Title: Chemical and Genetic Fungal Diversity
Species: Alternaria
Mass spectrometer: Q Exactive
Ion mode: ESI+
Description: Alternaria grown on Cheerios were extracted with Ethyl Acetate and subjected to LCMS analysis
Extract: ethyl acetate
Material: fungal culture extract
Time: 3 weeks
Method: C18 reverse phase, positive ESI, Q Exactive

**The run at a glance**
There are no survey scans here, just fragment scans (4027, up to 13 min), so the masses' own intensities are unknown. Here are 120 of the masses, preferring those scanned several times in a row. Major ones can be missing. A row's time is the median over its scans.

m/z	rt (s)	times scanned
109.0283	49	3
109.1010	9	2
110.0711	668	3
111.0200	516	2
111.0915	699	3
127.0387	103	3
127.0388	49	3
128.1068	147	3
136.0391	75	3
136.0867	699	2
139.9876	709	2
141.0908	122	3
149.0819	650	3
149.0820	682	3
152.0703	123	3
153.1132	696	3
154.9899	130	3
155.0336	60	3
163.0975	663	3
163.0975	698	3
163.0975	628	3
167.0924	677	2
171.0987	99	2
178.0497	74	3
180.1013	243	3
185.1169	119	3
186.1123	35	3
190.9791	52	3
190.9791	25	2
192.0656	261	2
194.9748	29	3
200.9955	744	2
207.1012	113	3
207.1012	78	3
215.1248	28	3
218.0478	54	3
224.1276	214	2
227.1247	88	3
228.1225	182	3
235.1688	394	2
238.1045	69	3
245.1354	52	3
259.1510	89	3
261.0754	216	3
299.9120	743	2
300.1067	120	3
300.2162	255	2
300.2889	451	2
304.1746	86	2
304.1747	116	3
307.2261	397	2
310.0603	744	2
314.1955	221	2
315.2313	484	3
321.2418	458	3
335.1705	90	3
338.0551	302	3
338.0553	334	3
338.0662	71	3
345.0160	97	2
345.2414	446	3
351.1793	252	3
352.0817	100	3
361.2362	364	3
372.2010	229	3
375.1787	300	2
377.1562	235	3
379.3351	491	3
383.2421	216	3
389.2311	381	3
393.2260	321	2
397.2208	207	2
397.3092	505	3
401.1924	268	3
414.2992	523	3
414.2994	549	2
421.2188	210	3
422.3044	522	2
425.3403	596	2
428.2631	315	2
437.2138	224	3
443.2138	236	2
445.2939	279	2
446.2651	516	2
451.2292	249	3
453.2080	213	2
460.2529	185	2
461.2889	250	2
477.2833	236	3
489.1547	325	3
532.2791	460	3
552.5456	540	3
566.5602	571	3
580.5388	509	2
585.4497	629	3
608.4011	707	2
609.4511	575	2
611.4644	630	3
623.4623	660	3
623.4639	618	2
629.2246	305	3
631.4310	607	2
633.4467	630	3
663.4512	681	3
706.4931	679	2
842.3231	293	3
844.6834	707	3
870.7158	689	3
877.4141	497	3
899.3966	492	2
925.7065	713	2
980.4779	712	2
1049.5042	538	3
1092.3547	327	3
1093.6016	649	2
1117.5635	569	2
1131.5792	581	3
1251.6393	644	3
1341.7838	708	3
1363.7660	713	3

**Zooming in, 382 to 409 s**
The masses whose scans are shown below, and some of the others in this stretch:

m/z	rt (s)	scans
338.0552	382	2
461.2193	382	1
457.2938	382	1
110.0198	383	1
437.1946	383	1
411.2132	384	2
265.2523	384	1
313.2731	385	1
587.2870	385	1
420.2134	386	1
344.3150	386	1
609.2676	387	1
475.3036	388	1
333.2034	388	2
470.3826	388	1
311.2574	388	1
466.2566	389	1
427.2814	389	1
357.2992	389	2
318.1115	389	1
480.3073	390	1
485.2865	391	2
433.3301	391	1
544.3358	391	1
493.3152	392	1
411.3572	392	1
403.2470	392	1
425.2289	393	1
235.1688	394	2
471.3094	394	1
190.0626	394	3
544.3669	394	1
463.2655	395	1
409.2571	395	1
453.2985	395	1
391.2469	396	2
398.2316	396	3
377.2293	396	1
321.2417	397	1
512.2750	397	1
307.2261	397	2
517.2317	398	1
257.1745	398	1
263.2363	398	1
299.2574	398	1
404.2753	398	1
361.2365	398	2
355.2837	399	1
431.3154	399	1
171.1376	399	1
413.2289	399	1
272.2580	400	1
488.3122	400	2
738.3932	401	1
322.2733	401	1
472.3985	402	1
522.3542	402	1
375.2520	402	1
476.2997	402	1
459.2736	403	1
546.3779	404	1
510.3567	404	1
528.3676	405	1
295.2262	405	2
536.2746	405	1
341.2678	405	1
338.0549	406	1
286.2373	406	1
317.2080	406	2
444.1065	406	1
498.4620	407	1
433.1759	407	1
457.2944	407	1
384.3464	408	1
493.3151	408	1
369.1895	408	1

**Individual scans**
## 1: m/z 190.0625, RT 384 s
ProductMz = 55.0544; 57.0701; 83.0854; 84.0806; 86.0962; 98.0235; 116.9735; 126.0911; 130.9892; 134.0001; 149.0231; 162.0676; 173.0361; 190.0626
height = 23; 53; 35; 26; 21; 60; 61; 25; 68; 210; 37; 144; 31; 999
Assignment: Likely formula C8H12ClNO2 ([M+H]+, ion C8H13ClNO2+). Confidence 0.78.
Peak formulas, by exact mass:
  55.0544: C4H7+
  57.0701: C4H9+
  83.0854: C6H11+
  84.0806: C5H10N+
  86.0962: C5H12N+
  98.0235: C4H4NO2+
  116.9735: C4H2ClO2+
  126.0911: C7H12NO+
  130.9892: C5H4ClO2+
  134.0001: C4H5ClNO2+
  162.0676: C7H13ClNO+
  173.0361: C8H10ClO2+
  190.0626: C8H13ClNO2+ precursor

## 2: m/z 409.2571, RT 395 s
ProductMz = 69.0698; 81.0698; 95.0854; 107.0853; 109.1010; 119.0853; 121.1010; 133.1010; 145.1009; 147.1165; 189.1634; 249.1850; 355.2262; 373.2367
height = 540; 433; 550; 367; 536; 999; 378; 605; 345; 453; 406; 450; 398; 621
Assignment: Ion formula C23H37O6+; adduct and structure open. Confidence 0.96.
Peak formulas, by exact mass:
  69.0698: C5H9+
  81.0698: C6H9+
  95.0854: C7H11+
  107.0853: C8H11+
  109.1010: C8H13+
  119.0853: C9H11+
  133.1010: C10H13+
  145.1009: C11H13+
  147.1165: C11H15+
  189.1634: C14H21+
  249.1850: C16H25O2+
  355.2262: C23H31O3+
  373.2367: C23H33O4+

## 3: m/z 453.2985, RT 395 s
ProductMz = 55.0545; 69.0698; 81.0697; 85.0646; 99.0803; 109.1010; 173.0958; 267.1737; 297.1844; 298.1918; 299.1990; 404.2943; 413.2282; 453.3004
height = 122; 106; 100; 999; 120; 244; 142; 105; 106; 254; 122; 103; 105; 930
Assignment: Ion formula probably C29H41O4+. Confidence 0.59.
Peak formulas, by exact mass:
  55.0545: C4H7+
  69.0698: C5H9+
  81.0697: C6H9+
  85.0646: C5H9O+
  99.0803: C6H11O+
  109.1010: C8H13+
  173.0958: C12H13O+
  267.1737: C19H23O+
  297.1844: C20H25O2+
  298.1918: C20H26O2+•
  299.1990: C20H27O2+
  453.3004: C29H41O4+ precursor

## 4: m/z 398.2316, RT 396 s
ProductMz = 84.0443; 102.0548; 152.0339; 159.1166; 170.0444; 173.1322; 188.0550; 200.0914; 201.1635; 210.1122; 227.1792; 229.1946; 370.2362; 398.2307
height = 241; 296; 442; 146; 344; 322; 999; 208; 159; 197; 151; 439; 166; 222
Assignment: Likely formula C24H31NO4 ([M+H]+, ion C24H32NO4+). Confidence 0.92.
Candidates for C24H31NO4 [M+H]+, with the chance of each:
  Altercrasin E, CC=CC1C=C2C=CC3CC(C)CCC3C2(C)C(=O)C12C(=O)NC(C(C)O)C2=O 15%
  CC=CC=CC1C=CC2CC(C)C=CC2C1(C)C(O)=C1C(=O)NC(C(C)O)C1=O (in silico) 10%
  not listed 75%
Peak formulas, by exact mass:
  84.0443: C4H6NO+
  102.0548: C4H8NO2+
  152.0339: C7H6NO3+
  159.1166: C12H15+
  170.0444: C7H8NO4+
  173.1322: C13H17+
  200.0914: C9H14NO4+
  201.1635: C15H21+
  210.1122: C11H16NO3+
  227.1792: C17H23+
  229.1946: C17H25+
  370.2362: C23H32NO3+
  398.2307: C24H32NO4+ precursor

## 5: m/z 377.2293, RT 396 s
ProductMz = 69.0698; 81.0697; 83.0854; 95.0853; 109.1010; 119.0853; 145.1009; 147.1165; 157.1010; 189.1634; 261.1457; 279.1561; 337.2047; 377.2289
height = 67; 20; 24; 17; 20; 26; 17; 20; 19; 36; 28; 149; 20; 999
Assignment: Likely formula C20H34O5 ([M+Na]+, ion C20H34NaO5+). Confidence 0.76.
Peak formulas, by exact mass:
  69.0698: C5H9+
  81.0697: C6H9+
  83.0854: C6H11+
  95.0853: C7H11+
  109.1010: C8H13+
  119.0853: C9H11+
  145.1009: C11H13+
  147.1165: C11H15+
  157.1010: C12H13+
  189.1634: C14H21+
  261.1457: C14H22NaO3+
  279.1561: C14H24NaO4+
  377.2289: C20H34NaO5+ precursor

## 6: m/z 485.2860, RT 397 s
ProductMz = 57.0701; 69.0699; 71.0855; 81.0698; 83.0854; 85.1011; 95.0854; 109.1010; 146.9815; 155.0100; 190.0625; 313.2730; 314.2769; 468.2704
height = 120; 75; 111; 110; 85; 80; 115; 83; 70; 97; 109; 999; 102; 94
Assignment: Probably LPG 16:0, C22H45O9P, as [M+H]+. Confidence 0.79.
Peak formulas, by exact mass:
  57.0701: C4H9+
  69.0699: C5H9+
  71.0855: C5H11+
  81.0698: C6H9+
  83.0854: C6H11+
  85.1011: C6H13+
  95.0854: C7H11+
  109.1010: C8H13+
  155.0100: C3H8O5P+
  190.0625: C11H10O3+•
  313.2730: C19H37O3+

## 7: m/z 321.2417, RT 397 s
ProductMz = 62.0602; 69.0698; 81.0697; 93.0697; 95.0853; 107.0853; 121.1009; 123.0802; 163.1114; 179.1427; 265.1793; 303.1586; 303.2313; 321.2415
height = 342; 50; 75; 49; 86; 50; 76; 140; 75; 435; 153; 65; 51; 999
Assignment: Likely formula C20H32O3 ([M+H]+, ion C20H33O3+). Confidence 0.80.
Peak formulas, by exact mass:
  69.0698: C5H9+
  81.0697: C6H9+
  93.0697: C7H9+
  95.0853: C7H11+
  107.0853: C8H11+
  123.0802: C8H11O+
  163.1114: C11H15O+
  179.1427: C12H19O+
  265.1793: C16H25O3+
  303.2313: C20H31O2+
  321.2415: C20H33O3+ precursor

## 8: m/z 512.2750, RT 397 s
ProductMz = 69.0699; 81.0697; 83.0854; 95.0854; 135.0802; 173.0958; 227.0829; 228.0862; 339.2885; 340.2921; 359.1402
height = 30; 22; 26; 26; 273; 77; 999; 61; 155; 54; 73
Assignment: Likely formula C27H39ClO6 ([M+NH4]+, ion C27H43ClNO6+). Confidence 0.81. Likely class: Benzene and substituted derivatives.
Candidates for C27H39ClO6 [M+NH4]+, with the chance of each:
  CCCCOCCOCC(O)COc1ccc(C(C)(C)c2ccc(OCC(O)CCl)cc2)cc1 (in silico) 19%
  not listed 81%
Peak formulas, by exact mass:
  135.0802: C9H11O+
  173.0958: C12H13O+
  227.0829: C12H16ClO2+
  339.2885: C21H39O3+

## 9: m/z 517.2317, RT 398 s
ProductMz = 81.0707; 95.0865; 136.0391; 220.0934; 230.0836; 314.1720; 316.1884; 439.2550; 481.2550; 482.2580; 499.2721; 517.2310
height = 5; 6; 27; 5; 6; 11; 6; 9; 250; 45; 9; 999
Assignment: Appears at about the same time as scan 8, and together they fit one molecule, C27H39ClO6, as [M+NH4]+ there and [M+Na]+ here. That would make the ion C27H39ClNaO6+.
Peak formulas, by exact mass:
  481.2550: C27H38NaO6+
  517.2310: C27H39ClNaO6+ precursor

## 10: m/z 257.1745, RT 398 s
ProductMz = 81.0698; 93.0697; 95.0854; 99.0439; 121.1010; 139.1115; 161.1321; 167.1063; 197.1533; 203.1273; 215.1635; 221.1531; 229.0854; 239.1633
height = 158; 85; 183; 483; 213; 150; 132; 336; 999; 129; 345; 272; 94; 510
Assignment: Ion formula C14H25O4+; adduct and structure open. Confidence 0.99.
Peak formulas, by exact mass:
  81.0698: C6H9+
  93.0697: C7H9+
  95.0854: C7H11+
  99.0439: C5H7O2+
  139.1115: C9H15O+
  161.1321: C12H17+
  167.1063: C10H15O2+
  197.1533: C12H21O2+
  203.1273: C10H19O4+
  215.1635: C12H23O3+
  221.1531: C14H21O2+
  239.1633: C14H23O3+

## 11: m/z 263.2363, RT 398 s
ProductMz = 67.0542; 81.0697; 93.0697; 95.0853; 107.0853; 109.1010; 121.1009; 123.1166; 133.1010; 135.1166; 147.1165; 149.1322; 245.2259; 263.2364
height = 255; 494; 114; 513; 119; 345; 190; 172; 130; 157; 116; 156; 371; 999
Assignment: Ion formula C18H31O+; adduct and structure open. Confidence 1.00. Likely class: Fatty Acyls.
Peak formulas, by exact mass:
  67.0542: C5H7+
  81.0697: C6H9+
  93.0697: C7H9+
  95.0853: C7H11+
  107.0853: C8H11+
  109.1010: C8H13+
  123.1166: C9H15+
  133.1010: C10H13+
  135.1166: C10H15+
  147.1165: C11H15+
  149.1322: C11H17+
  245.2259: C18H29+
  263.2364: C18H31O+ precursor

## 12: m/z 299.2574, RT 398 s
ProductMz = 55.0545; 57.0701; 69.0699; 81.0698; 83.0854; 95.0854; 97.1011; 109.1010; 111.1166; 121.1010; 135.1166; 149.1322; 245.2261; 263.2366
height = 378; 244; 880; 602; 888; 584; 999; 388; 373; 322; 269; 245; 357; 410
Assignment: Ion formula C18H35O3+; adduct and structure open. Confidence 1.00.
Peak formulas, by exact mass:
  55.0545: C4H7+
  57.0701: C4H9+
  69.0699: C5H9+
  81.0698: C6H9+
  83.0854: C6H11+
  95.0854: C7H11+
  97.1011: C7H13+
  109.1010: C8H13+
  111.1166: C8H15+
  135.1166: C10H15+
  149.1322: C11H17+
  245.2261: C18H29+
  263.2366: C18H31O+

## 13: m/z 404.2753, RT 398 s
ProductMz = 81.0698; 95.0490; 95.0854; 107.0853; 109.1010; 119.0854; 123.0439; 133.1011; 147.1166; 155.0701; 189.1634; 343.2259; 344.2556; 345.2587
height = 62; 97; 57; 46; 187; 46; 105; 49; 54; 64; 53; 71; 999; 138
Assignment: Ion formula probably C22H39NNaO4+. Confidence 0.68.
Peak formulas, by exact mass:
  81.0698: C6H9+
  95.0490: C6H7O+
  95.0854: C7H11+
  107.0853: C8H11+
  109.1010: C8H13+
  119.0854: C9H11+
  123.0439: C7H7O2+
  133.1011: C10H13+
  147.1166: C11H15+
  155.0701: C8H11O3+
  189.1634: C14H21+
  344.2556: C20H35NNaO2+

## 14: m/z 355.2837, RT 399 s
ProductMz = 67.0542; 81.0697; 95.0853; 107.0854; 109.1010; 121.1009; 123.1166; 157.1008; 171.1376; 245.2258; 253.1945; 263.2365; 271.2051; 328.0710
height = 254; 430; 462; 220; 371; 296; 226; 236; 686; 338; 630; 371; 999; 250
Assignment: Likely formula C21H38O4 ([M+H]+, ion C21H39O4+). Confidence 0.95.
Peak formulas, by exact mass:
  67.0542: C5H7+
  81.0697: C6H9+
  95.0853: C7H11+
  107.0854: C8H11+
  109.1010: C8H13+
  123.1166: C9H15+
  157.1008: C12H13+
  171.1376: C10H19O2+
  245.2258: C18H29+
  253.1945: C19H25+
  263.2365: C18H31O+
  271.2051: C19H27O+

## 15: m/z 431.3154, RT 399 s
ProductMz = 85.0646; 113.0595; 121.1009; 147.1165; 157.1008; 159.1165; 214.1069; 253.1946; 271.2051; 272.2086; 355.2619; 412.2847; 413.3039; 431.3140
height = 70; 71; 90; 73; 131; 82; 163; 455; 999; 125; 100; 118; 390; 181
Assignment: Likely formula C27H42O4 ([M+H]+, ion C27H43O4+). Confidence 0.99. Likely class: Steroids and steroid derivatives.
Peak formulas, by exact mass:
  85.0646: C5H9O+
  113.0595: C6H9O2+
  147.1165: C11H15+
  157.1008: C12H13+
  159.1165: C12H15+
  253.1946: C19H25+
  271.2051: C19H27O+
  355.2619: C24H35O2+
  413.3039: C27H41O3+
  431.3140: C27H43O4+ precursor

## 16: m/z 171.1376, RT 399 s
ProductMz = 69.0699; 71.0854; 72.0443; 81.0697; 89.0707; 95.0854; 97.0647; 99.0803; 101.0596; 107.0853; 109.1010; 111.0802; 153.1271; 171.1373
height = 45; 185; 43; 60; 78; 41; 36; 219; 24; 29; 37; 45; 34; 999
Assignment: Likely formula C10H18O2 ([M+H]+, ion C10H19O2+). Confidence 0.97.
Candidates for C10H18O2 [M+H]+, with the chance of each:
  3-methylnonane-2,4-dione, CCCCCC(=O)C(C)C(C)=O 12%
  not listed 88%
Peak formulas, by exact mass:
  69.0699: C5H9+
  71.0854: C5H11+
  81.0697: C6H9+
  95.0854: C7H11+
  97.0647: C6H9O+
  99.0803: C6H11O+
  101.0596: C5H9O2+
  107.0853: C8H11+
  109.1010: C8H13+
  111.0802: C7H11O+
  153.1271: C10H17O+
  171.1373: C10H19O2+ precursor

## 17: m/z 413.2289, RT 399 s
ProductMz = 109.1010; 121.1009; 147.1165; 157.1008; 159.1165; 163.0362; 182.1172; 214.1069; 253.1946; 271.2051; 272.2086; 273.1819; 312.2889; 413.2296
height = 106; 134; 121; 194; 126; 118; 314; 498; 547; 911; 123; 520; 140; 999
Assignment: Likely formula C23H34O5 ([M+Na]+, ion C23H34NaO5+). Confidence 0.77.
Peak formulas, by exact mass:
  109.1010: C8H13+
  147.1165: C11H15+
  157.1008: C12H13+
  159.1165: C12H15+
  163.0362: C7H8NaO3+
  253.1946: C19H25+
  271.2051: C19H27O+
  273.1819: C16H26NaO2+
  413.2296: C23H34NaO5+ precursor

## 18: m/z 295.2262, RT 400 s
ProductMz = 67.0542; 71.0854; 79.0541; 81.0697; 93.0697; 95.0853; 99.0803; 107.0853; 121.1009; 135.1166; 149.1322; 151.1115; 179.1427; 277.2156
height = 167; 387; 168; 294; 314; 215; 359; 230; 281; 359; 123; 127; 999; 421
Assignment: FA 18:3;O, C18H30O3, [M+H]+ (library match).
Peak formulas, by exact mass:
  67.0542: C5H7+
  71.0854: C5H11+
  79.0541: C6H7+
  81.0697: C6H9+
  93.0697: C7H9+
  95.0853: C7H11+
  99.0803: C6H11O+
  107.0853: C8H11+
  135.1166: C10H15+
  149.1322: C11H17+
  151.1115: C10H15O+
  179.1427: C12H19O+
  277.2156: C18H29O2+

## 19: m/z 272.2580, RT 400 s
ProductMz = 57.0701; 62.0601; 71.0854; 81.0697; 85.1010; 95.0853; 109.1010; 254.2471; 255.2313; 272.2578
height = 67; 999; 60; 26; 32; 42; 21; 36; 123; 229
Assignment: Putatively Myristoyl Ethanolamide (C16H33NO2, [M+H]+): CCCCCCCCCCCCCC(=O)NCCO Lipid shorthand: NAE 14:0. Branching and double-bond position are not determined by this spectrum. Belongs to Organic nitrogen compounds / Organonitrogen compounds.
Peak formulas, by exact mass:
  57.0701: C4H9+
  62.0601: C2H8NO+
  71.0854: C5H11+
  81.0697: C6H9+
  85.1010: C6H13+
  95.0853: C7H11+
  254.2471: C16H32NO+
  272.2578: C16H34NO2+ precursor

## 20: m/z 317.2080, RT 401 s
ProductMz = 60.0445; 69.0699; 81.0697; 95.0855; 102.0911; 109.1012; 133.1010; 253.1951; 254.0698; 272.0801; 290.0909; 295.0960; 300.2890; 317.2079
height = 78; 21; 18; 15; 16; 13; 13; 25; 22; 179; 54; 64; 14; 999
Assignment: Comes out with scan 18, and the two masses fit one molecule, C18H30O3, as [M+H]+ there and [M+Na]+ here. That would make the ion C18H30NaO3+.

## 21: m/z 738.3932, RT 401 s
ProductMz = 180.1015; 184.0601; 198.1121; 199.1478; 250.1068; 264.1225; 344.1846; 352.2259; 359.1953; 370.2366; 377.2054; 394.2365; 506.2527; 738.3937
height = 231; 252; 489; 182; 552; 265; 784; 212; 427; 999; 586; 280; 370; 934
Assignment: Tentative formulas, best first: C40H56N3O10+, score 0.10.

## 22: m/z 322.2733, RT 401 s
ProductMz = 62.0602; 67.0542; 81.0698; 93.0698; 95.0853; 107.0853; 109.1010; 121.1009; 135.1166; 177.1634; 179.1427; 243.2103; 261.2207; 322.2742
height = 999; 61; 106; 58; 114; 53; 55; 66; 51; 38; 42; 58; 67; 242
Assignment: A weak lead: NAE 18:3, C20H35NO2, [M+H]+. Confidence 0.97.
Peak formulas, by exact mass:
  62.0602: C2H8NO+
  67.0542: C5H7+
  81.0698: C6H9+
  93.0698: C7H9+
  95.0853: C7H11+
  107.0853: C8H11+
  109.1010: C8H13+
  135.1166: C10H15+
  179.1427: C12H19O+
  243.2103: C18H27+
  261.2207: C18H29O+
  322.2742: C20H36NO2+ precursor

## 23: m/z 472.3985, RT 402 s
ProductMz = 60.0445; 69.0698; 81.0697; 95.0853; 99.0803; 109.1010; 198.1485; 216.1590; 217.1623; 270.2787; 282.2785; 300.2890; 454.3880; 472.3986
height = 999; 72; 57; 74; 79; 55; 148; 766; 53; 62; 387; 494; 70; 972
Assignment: A weak lead: Cer 27:1;O4, C27H53NO5, [M+H]+. Confidence 0.68.
Peak formulas, by exact mass:
  60.0445: C2H6NO+
  69.0698: C5H9+
  81.0697: C6H9+
  95.0853: C7H11+
  99.0803: C6H11O+
  109.1010: C8H13+
  198.1485: C11H20NO2+
  216.1590: C11H22NO3+
  270.2787: C17H36NO+
  282.2785: C18H36NO+
  300.2890: C18H38NO2+
  454.3880: C27H52NO4+
  472.3986: C27H54NO5+ precursor

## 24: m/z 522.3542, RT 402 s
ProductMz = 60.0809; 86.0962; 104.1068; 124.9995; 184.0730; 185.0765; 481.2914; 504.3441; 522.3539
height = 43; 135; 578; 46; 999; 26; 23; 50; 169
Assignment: lysophosphatidylcholine; LPC 18:1; C26H52NO7P; [M+H]+.
Peak formulas, by exact mass:
  60.0809: C3H10N+
  86.0962: C5H12N+
  104.1068: C5H14NO+
  124.9995: C2H6O4P+
  184.0730: C5H15NO4P+
  504.3441: C26H51NO6P+
  522.3539: C26H53NO7P+ precursor

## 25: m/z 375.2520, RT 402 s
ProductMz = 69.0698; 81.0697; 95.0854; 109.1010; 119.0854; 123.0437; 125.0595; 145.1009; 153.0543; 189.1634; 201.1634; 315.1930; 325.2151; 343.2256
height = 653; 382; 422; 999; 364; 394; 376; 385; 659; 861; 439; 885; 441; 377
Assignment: Likely formula C23H34O4 ([M+H]+, ion C23H35O4+). Confidence 0.79. Likely class: Prenol lipids.
Peak formulas, by exact mass:
  69.0698: C5H9+
  81.0697: C6H9+
  95.0854: C7H11+
  109.1010: C8H13+
  119.0854: C9H11+
  123.0437: C7H7O2+
  125.0595: C7H9O2+
  145.1009: C11H13+
  153.0543: C8H9O3+
  189.1634: C14H21+
  201.1634: C15H21+
  325.2151: C22H29O2+
  343.2256: C22H31O3+

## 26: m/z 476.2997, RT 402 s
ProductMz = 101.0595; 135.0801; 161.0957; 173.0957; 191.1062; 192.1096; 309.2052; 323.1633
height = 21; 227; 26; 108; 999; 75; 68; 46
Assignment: [M+NH4]+ of C27H38O6, probably CCCCOCCOCC(O)COc1ccc(C(C)(C)c2ccc(OCC3CO3)cc2)cc1. Confidence 0.78. Likely class: Benzene and substituted derivatives.
Candidates for C27H38O6 [M+NH4]+, with the chance of each:
  CCCCOCCOCC(O)COc1ccc(C(C)(C)c2ccc(OCC3CO3)cc2)cc1 78%
  not listed 22%
Peak formulas, by exact mass:
  135.0801: C9H11O+
  173.0957: C12H13O+
  191.1062: C12H15O2+
  309.2052: C18H29O4+

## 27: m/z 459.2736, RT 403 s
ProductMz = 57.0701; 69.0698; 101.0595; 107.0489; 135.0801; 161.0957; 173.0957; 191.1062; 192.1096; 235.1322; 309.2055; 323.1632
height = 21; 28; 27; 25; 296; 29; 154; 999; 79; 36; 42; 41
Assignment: Elutes with scan 26, and together they fit one molecule, C27H38O6, as [M+NH4]+ there and [M+H]+ here. [M+H]+ of C27H38O6, probably CCCCOCCOCC(O)COc1ccc(C(C)(C)c2ccc(OCC3CO3)cc2)cc1. Confidence 0.71. Likely class: Benzene and substituted derivatives.
Candidates for C27H38O6 [M+H]+, with the chance of each:
  CCCCOCCOCC(O)COc1ccc(C(C)(C)c2ccc(OCC3CO3)cc2)cc1 71%
  not listed 29%
Peak formulas, by exact mass:
  135.0801: C9H11O+
  173.0957: C12H13O+
  191.1062: C12H15O2+
  309.2055: C18H29O4+

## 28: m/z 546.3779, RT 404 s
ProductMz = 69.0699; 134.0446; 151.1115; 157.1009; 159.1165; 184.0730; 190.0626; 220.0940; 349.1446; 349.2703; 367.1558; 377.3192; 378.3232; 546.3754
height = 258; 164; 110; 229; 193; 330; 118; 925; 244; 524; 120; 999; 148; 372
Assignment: Low-mass fragments fit 159.1165 C12H15+, 157.1009 C12H13+, 151.1115 C10H15O+, 69.0699 C5H9+.

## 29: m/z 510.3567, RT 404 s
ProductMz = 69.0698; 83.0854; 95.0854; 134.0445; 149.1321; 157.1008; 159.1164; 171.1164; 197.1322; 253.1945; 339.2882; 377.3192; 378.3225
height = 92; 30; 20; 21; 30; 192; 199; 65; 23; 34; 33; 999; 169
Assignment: Ion formula probably C32H48NO4+. Confidence 0.88.
Peak formulas, by exact mass:
  69.0698: C5H9+
  157.1008: C12H13+
  159.1164: C12H15+
  171.1164: C13H15+
  377.3192: C28H41+

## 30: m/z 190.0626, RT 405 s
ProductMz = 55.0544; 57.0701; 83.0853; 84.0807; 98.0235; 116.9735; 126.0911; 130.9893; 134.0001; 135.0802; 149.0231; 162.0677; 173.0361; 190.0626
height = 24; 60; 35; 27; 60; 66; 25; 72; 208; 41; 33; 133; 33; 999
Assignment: Likely formula C8H12ClNO2 ([M+H]+, ion C8H13ClNO2+). Confidence 0.77.
Peak formulas, by exact mass:
  55.0544: C4H7+
  57.0701: C4H9+
  83.0853: C6H11+
  84.0807: C5H10N+
  98.0235: C4H4NO2+
  116.9735: C4H2ClO2+
  126.0911: C7H12NO+
  130.9893: C5H4ClO2+
  134.0001: C4H5ClNO2+
  162.0677: C7H13ClNO+
  173.0361: C8H10ClO2+
  190.0626: C8H13ClNO2+ precursor

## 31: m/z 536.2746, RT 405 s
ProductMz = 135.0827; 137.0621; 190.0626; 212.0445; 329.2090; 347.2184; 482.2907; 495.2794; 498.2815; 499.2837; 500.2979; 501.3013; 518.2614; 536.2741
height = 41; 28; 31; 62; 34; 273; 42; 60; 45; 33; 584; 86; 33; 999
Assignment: Likely formula C27H44ClNO6 ([M+Na]+, ion C27H44ClNNaO6+). Confidence 0.95.
Peak formulas, by exact mass:
  212.0445: C8H12ClNNaO2+
  329.2090: C19H30NaO3+
  347.2184: C19H32NaO4+
  500.2979: C27H43NNaO6+
  518.2614: C27H42ClNNaO5+
  536.2741: C27H44ClNNaO6+ precursor

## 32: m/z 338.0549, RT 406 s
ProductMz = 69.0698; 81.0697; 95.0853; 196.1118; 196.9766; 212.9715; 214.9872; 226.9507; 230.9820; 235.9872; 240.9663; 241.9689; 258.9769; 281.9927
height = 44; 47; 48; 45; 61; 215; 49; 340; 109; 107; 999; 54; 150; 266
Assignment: Likely inorganic or metal-containing ion. A better scan would help confirm this. Confidence 0.78.

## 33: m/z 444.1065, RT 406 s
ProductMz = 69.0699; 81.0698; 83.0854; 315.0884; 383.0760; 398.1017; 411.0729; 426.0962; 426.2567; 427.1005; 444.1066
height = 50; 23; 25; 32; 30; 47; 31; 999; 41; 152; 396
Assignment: Likely formula C25H17NO7 ([M+H]+, ion C25H18NO7+). Confidence 0.73.
Candidates for C25H17NO7 [M+H]+, with the chance of each:
  COc1ccc2c3c(n(-c4ccc(O)c(C(=O)O)c4)c(=O)c2c1OC)-c1ccccc1C3=O 35%
  not listed 65%
Peak formulas, by exact mass:
  398.1017: C24H16NO5+
  426.0962: C25H16NO6+
  444.1066: C25H18NO7+ precursor

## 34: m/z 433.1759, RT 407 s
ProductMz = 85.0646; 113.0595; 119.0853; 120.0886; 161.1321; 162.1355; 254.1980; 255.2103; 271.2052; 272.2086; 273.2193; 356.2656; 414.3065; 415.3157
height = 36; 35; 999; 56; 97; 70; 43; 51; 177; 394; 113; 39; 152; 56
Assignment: Low-mass fragments fit 161.1321 C12H17+, 119.0853 C9H11+.

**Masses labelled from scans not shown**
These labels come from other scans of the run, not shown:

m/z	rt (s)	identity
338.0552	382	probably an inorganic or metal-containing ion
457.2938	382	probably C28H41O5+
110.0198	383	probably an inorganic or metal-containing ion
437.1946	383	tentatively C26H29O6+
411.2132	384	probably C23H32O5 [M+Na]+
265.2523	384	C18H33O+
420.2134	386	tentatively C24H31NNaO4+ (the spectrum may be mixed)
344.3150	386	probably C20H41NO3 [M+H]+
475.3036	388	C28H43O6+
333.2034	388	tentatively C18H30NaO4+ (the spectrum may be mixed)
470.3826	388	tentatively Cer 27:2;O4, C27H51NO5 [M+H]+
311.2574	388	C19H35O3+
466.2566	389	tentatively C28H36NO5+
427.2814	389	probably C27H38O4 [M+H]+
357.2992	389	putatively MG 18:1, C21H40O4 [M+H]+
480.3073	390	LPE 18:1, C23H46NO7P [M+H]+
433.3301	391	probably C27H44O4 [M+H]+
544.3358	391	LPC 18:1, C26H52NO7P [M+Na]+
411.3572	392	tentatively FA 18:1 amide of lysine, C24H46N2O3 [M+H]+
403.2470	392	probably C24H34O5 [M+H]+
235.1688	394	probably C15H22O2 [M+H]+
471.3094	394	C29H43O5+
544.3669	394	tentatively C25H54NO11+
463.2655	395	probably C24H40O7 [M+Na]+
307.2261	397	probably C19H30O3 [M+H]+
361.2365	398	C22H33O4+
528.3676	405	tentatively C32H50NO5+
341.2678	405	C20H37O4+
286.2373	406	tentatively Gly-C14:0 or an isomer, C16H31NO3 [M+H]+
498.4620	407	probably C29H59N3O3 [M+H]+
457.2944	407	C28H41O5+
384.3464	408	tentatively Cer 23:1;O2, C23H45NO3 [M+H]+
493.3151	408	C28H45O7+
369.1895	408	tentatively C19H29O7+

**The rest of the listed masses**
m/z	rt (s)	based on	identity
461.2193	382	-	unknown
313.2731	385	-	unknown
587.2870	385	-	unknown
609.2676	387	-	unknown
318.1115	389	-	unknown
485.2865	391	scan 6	likely LPG 16:0, C22H45O9P [M+H]+
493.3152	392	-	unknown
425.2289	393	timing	probably [M+Na]+ of the molecule that gives 403.2470 (C24H34O5)
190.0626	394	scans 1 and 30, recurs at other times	probably C8H12ClNO2 [M+H]+ (perhaps background, or a peak's tail)
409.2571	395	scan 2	C23H37O6+
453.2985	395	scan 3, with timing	tentatively C29H41O4+, though it may just be [M+Na]+ of the molecule that gives 431.3154 (C27H42O4)
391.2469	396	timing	probably [M+H]+ of the molecule that gives 413.2289 (C23H34O5)
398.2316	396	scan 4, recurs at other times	probably C24H31NO4 [M+H]+ (perhaps background, or a peak's tail)
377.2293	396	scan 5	probably C20H34O5 [M+Na]+
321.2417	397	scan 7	probably C20H32O3 [M+H]+
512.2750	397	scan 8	probably C27H39ClO6 [M+NH4]+
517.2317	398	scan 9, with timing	probably [M+Na]+ of the molecule that gives 512.2750 (C27H39ClO6)
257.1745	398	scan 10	C14H25O4+
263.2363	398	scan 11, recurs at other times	C18H31O+ (perhaps background, or a peak's tail)
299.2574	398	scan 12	C18H35O3+
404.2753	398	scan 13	tentatively C22H39NNaO4+
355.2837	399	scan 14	probably C21H38O4 [M+H]+
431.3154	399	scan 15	probably C27H42O4 [M+H]+
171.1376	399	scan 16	probably C10H18O2 [M+H]+
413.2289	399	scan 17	probably C23H34O5 [M+Na]+
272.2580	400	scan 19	putatively Myristoyl Ethanolamide or an isomer, C16H33NO2 [M+H]+
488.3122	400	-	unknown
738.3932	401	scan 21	unknown
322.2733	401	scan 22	tentatively NAE 18:3, C20H35NO2 [M+H]+
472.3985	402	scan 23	tentatively Cer 27:1;O4, C27H53NO5 [M+H]+
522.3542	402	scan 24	LPC 18:1, C26H52NO7P [M+H]+
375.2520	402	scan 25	probably C23H34O4 [M+H]+
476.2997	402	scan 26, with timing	probably [M+NH4]+ of the molecule that gives 459.2736 (C27H38O6), usually a lab contaminant
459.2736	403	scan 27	likely CCCCOCCOCC(O)COc1ccc(C(C)(C)c2ccc(OCC3CO3)cc2)cc1, C27H38O6 [M+H]+, usually a lab contaminant
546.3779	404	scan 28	unknown
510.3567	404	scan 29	tentatively C32H48NO4+
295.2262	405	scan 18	putatively FA 18:3;O, C18H30O3 [M+H]+
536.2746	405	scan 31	probably C27H44ClNO6 [M+Na]+
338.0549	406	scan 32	probably an inorganic or metal-containing ion
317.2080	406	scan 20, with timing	probably [M+Na]+ of the molecule that gives 295.2262 (putatively FA 18:3;O)
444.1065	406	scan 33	probably C25H17NO7 [M+H]+
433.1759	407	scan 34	unknown

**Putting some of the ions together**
- At 392 s, 2 masses probably come from one molecule, C24H34O5: 403.2470 [M+H]+ and 425.2289 [M+Na]+.
- At 397 s, 2 masses probably come from one molecule, C27H39ClO6: 512.2750 [M+NH4]+ and 517.2317 [M+Na]+.
- At 399 s, 2 masses probably come from one molecule, C23H34O5: 413.2289 [M+Na]+ and 391.2469 [M+H]+.
- At 403 s, 2 masses probably come from one molecule, likely CCCCOCCOCC(O)COc1ccc(C(C)(C)c2ccc(OCC3CO3)cc2)cc1 (C27H38O6), usually a lab contaminant: 459.2736 [M+H]+ and 476.2997 [M+NH4]+.
- At 405 s, 2 masses probably come from one molecule, putatively FA 18:3;O (C18H30O3): 295.2262 [M+H]+ and 317.2080 [M+Na]+.